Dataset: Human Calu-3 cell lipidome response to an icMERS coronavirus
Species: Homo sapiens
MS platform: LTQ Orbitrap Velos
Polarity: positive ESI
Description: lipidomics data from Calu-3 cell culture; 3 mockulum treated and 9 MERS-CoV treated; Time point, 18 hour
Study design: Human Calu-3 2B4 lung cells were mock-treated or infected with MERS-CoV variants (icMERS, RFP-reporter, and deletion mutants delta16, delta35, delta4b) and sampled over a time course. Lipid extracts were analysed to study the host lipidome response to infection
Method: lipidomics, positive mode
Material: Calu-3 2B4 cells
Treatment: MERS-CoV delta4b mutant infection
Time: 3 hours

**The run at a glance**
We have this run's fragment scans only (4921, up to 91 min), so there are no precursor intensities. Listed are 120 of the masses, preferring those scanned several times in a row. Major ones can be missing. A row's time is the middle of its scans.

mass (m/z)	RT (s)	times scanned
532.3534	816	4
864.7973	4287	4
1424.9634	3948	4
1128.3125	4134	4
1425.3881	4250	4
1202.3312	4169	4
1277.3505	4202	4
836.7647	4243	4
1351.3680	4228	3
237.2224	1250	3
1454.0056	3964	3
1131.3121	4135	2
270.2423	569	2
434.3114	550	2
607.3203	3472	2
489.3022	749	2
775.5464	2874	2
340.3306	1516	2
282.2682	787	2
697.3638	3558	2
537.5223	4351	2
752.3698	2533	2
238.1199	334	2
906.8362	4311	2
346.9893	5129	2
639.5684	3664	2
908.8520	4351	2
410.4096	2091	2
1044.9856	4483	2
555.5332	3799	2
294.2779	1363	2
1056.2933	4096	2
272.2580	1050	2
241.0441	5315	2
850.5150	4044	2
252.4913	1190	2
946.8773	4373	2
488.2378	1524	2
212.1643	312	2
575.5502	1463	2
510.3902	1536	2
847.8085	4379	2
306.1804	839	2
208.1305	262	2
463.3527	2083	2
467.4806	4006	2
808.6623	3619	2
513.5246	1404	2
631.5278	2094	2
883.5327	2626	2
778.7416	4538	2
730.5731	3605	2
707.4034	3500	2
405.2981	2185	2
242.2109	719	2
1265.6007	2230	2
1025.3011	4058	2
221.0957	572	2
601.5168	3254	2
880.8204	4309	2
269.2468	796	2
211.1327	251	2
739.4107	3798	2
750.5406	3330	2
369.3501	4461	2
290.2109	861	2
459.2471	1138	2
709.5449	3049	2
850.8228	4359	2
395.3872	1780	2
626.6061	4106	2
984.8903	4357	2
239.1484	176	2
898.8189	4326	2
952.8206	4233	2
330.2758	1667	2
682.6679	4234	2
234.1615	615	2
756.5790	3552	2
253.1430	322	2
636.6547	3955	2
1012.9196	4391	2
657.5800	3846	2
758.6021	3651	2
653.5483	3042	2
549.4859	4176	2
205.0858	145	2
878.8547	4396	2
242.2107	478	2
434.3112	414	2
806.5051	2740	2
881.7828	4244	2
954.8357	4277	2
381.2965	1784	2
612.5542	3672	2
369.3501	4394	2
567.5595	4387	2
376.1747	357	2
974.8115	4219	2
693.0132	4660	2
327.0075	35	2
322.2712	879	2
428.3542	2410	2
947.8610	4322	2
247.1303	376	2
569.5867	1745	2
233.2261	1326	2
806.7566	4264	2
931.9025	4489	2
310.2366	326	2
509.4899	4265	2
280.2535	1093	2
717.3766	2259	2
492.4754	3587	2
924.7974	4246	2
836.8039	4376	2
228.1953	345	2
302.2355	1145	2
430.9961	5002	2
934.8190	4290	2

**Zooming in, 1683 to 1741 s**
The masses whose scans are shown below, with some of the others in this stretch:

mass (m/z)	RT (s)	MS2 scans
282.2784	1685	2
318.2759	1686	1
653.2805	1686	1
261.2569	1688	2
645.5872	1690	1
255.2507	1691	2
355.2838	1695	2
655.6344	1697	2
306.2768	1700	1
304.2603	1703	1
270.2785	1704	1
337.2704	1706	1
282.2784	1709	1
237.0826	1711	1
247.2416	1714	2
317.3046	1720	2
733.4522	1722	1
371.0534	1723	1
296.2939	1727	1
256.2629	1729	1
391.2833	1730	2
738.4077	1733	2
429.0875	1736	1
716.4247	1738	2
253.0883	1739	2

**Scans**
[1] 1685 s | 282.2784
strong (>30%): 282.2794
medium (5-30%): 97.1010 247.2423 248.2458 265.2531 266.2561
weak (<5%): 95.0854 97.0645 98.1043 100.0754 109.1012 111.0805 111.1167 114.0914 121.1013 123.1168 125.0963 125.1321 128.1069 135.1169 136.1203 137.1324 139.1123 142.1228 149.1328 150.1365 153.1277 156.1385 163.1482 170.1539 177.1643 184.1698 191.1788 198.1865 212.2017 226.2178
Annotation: Tentatively the lipid FA 18:1 amide (C18H35NO, [M+H]+).
Peak assignments:
  95.0854 C7H11+
  97.0645 C6H9O+
  97.1010 C7H13+
  100.0754 C5H10NO+
  109.1012 C8H13+
  111.0805 C7H11O+
  111.1167 C8H15+
  114.0914 C6H12NO+
  121.1013 C9H13+
  123.1168 C9H15+
  125.0963 C8H13O+
  125.1321 C9H17+
  128.1069 C7H14NO+
  135.1169 C10H15+
  137.1324 C10H17+
  139.1123 C9H15O+
  142.1228 C8H16NO+
  149.1328 C11H17+
  153.1277 C10H17O+
  156.1385 C9H18NO+
  170.1539 C10H20NO+
  184.1698 C11H22NO+ loss of C7H14
  212.2017 C13H26NO+ loss of C5H10
  247.2423 C18H31+ loss of H2O + NH3
  265.2531 C18H33O+ loss of NH3
  282.2794 C18H36NO+ precursor

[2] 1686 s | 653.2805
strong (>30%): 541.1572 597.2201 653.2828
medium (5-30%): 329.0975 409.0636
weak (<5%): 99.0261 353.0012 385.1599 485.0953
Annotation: Losses from the precursor: C4H8 to 597.2201. Formula candidates: C36H42N2NaO8+ 0.12.

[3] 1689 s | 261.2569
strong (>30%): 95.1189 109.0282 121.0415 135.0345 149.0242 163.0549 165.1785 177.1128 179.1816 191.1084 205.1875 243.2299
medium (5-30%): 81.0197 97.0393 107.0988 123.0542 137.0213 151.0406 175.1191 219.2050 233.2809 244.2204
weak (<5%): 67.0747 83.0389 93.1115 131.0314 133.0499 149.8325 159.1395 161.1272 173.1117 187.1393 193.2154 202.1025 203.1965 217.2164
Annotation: Ion formula C19H33+; adduct and structure open. A better scan would help confirm this. Some main peaks are unassigned, so the spectrum may be mixed.

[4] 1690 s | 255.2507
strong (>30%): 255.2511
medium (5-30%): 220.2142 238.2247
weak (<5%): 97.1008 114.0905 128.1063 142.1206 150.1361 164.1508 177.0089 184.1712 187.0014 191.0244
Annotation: Ion formula probably C16H32NO+. The selected precursor is its M+1 isotope peak.

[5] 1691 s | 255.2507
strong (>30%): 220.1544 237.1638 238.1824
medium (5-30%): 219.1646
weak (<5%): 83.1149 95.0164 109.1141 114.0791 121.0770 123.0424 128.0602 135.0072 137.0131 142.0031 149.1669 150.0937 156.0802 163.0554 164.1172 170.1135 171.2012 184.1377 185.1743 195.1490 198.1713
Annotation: Ion formula probably C16H32NO+. The selected precursor is its M+1 isotope peak.

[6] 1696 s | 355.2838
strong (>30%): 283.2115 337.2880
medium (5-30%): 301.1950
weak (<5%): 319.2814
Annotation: Ion formula C21H39O4+; adduct and structure open. A better scan would help confirm this. Some main peaks are unassigned, so the spectrum may be mixed.

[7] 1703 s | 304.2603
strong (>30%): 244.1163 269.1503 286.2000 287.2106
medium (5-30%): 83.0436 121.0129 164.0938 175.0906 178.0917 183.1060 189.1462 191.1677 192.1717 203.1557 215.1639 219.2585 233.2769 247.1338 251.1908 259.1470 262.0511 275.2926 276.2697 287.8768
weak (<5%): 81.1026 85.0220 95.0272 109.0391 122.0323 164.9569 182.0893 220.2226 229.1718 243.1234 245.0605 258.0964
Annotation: Ion formula C18H35NNaO+; adduct and structure open. This ion alone may not settle the call. Some main peaks are unassigned, so the spectrum may be mixed.

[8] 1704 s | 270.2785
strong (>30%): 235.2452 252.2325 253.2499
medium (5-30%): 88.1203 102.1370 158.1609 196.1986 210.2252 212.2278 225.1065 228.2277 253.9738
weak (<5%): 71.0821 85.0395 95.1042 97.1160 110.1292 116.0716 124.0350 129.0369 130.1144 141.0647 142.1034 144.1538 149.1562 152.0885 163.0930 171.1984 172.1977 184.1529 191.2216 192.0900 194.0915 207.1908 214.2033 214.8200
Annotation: Ion formula probably C17H36NO+.

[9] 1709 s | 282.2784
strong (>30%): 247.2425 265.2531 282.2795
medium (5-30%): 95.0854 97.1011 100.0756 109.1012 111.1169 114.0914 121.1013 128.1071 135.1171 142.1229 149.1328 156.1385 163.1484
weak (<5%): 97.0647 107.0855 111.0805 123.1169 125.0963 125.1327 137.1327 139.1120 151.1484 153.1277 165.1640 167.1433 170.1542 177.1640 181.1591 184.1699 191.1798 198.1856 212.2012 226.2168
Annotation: Tentatively the lipid FA 18:1 amide (C18H35NO, [M+H]+).
Peak assignments:
  95.0854 C7H11+
  97.0647 C6H9O+
  97.1011 C7H13+
  100.0756 C5H10NO+
  107.0855 C8H11+
  109.1012 C8H13+
  111.0805 C7H11O+
  111.1169 C8H15+
  114.0914 C6H12NO+
  121.1013 C9H13+
  123.1169 C9H15+
  125.0963 C8H13O+
  125.1327 C9H17+
  128.1071 C7H14NO+
  135.1171 C10H15+
  137.1327 C10H17+
  139.1120 C9H15O+
  142.1229 C8H16NO+
  149.1328 C11H17+
  151.1484 C11H19+
  153.1277 C10H17O+
  156.1385 C9H18NO+
  165.1640 C12H21+
  167.1433 C11H19O+
  170.1542 C10H20NO+
  181.1591 C12H21O+
  184.1699 C11H22NO+ loss of C7H14
  198.1856 C12H24NO+ loss of C6H12
  212.2012 C13H26NO+ loss of C5H10
  226.2168 C14H28NO+ loss of C4H8
  247.2425 C18H31+ loss of H2O + NH3
  265.2531 C18H33O+ loss of NH3
  282.2795 C18H36NO+ precursor

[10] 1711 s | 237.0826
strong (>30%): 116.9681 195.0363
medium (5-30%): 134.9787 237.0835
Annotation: Likely inorganic or metal-containing ion.

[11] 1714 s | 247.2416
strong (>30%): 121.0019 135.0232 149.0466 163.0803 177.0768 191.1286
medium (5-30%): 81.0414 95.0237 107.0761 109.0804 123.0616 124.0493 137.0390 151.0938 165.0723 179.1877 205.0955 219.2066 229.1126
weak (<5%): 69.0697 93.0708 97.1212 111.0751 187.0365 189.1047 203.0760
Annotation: Ion formula C18H31+; adduct and structure open. A better scan would help confirm this. Some main peaks are unassigned, so the spectrum may be mixed.

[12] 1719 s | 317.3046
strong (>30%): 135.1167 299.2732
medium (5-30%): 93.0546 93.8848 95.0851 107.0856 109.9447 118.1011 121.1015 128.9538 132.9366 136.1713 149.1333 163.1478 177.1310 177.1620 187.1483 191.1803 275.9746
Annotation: Ion formula C19H41O3+; adduct and structure open. A better scan would help confirm this.

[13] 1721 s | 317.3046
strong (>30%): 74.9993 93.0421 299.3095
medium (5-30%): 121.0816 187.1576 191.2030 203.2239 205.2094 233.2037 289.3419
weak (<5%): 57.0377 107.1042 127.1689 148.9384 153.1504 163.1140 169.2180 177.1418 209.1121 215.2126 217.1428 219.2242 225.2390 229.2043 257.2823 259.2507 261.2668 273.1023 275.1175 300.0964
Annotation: Ion formula probably C19H41O3+. A better scan would help confirm this. Some main peaks are unassigned, so the spectrum may be mixed.

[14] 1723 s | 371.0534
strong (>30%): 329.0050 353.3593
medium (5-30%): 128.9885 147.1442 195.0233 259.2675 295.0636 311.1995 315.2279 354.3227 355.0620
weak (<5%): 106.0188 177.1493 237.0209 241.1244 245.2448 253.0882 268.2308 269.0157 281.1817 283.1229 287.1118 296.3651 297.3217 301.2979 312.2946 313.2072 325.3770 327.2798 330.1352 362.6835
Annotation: Likely metal adduct ion. A better scan would help confirm this.

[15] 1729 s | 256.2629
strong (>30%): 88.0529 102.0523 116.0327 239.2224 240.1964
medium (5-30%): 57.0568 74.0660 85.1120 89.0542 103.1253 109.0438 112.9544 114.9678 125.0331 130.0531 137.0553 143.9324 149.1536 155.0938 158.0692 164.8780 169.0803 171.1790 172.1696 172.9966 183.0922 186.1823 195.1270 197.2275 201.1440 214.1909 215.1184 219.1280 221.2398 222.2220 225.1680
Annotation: Ion formula probably C16H34NO+.

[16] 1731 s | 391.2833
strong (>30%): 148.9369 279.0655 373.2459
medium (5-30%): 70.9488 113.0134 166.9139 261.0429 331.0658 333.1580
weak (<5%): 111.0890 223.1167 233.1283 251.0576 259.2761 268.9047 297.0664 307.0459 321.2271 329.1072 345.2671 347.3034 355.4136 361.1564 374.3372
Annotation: Ion formula probably C24H39O4+. A better scan would help confirm this. Some main peaks are unassigned, so the spectrum may be mixed.

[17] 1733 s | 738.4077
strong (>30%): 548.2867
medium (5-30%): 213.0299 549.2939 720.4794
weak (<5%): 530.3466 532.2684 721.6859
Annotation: Formula candidates: C35H64NO13S+ 0.13.

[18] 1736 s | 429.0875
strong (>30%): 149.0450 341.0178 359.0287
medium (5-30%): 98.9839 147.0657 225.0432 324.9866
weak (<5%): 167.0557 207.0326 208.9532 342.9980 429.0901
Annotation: Likely siloxane background ion.

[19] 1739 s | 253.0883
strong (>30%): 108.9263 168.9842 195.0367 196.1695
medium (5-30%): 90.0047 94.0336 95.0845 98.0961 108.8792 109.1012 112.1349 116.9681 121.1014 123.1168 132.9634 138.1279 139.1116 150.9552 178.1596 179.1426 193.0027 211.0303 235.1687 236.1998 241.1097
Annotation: Low-mass fragments fit 123.1168 C9H15+, 121.1014 C9H13+, 109.1012 C8H13+.

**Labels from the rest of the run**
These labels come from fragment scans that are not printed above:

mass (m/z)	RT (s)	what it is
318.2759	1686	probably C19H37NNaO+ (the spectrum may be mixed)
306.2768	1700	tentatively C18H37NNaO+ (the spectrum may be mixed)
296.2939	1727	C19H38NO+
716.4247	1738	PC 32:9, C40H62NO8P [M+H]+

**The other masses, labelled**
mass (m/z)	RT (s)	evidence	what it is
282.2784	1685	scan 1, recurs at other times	tentatively FA 18:1 amide, C18H35NO [M+H]+, usually a lab contaminant (perhaps background, or a peak's tail)
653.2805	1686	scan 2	unlabelled
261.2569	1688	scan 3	probably C19H33+ (the spectrum may be mixed)
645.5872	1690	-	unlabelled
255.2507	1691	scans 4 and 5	perhaps an isotope peak of C16H32NO+
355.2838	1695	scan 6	probably C21H39O4+ (the spectrum may be mixed)
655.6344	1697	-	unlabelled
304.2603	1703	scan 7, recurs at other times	probably C18H35NNaO+ (the spectrum may be mixed) (perhaps background, or a peak's tail)
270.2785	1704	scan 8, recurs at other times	tentatively C17H36NO+ (perhaps background, or a peak's tail)
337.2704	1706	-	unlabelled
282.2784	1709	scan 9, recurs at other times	tentatively FA 18:1 amide, C18H35NO [M+H]+, usually a lab contaminant (perhaps background, or a peak's tail)
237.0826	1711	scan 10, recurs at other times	probably an inorganic or metal-containing ion (perhaps background, or a peak's tail)
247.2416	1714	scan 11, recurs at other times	probably C18H31+ (the spectrum may be mixed) (perhaps background, or a peak's tail)
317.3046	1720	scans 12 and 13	probably C19H41O3+
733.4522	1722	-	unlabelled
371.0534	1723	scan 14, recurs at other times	probably a metal adduct ion (perhaps background, or a peak's tail)
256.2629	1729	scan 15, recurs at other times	tentatively C16H34NO+ (perhaps background, or a peak's tail)
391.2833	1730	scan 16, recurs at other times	tentatively C24H39O4+ (the spectrum may be mixed) (perhaps background, or a peak's tail)
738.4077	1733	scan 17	unlabelled
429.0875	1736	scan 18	probably a siloxane background ion
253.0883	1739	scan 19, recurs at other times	unlabelled (perhaps background, or a peak's tail)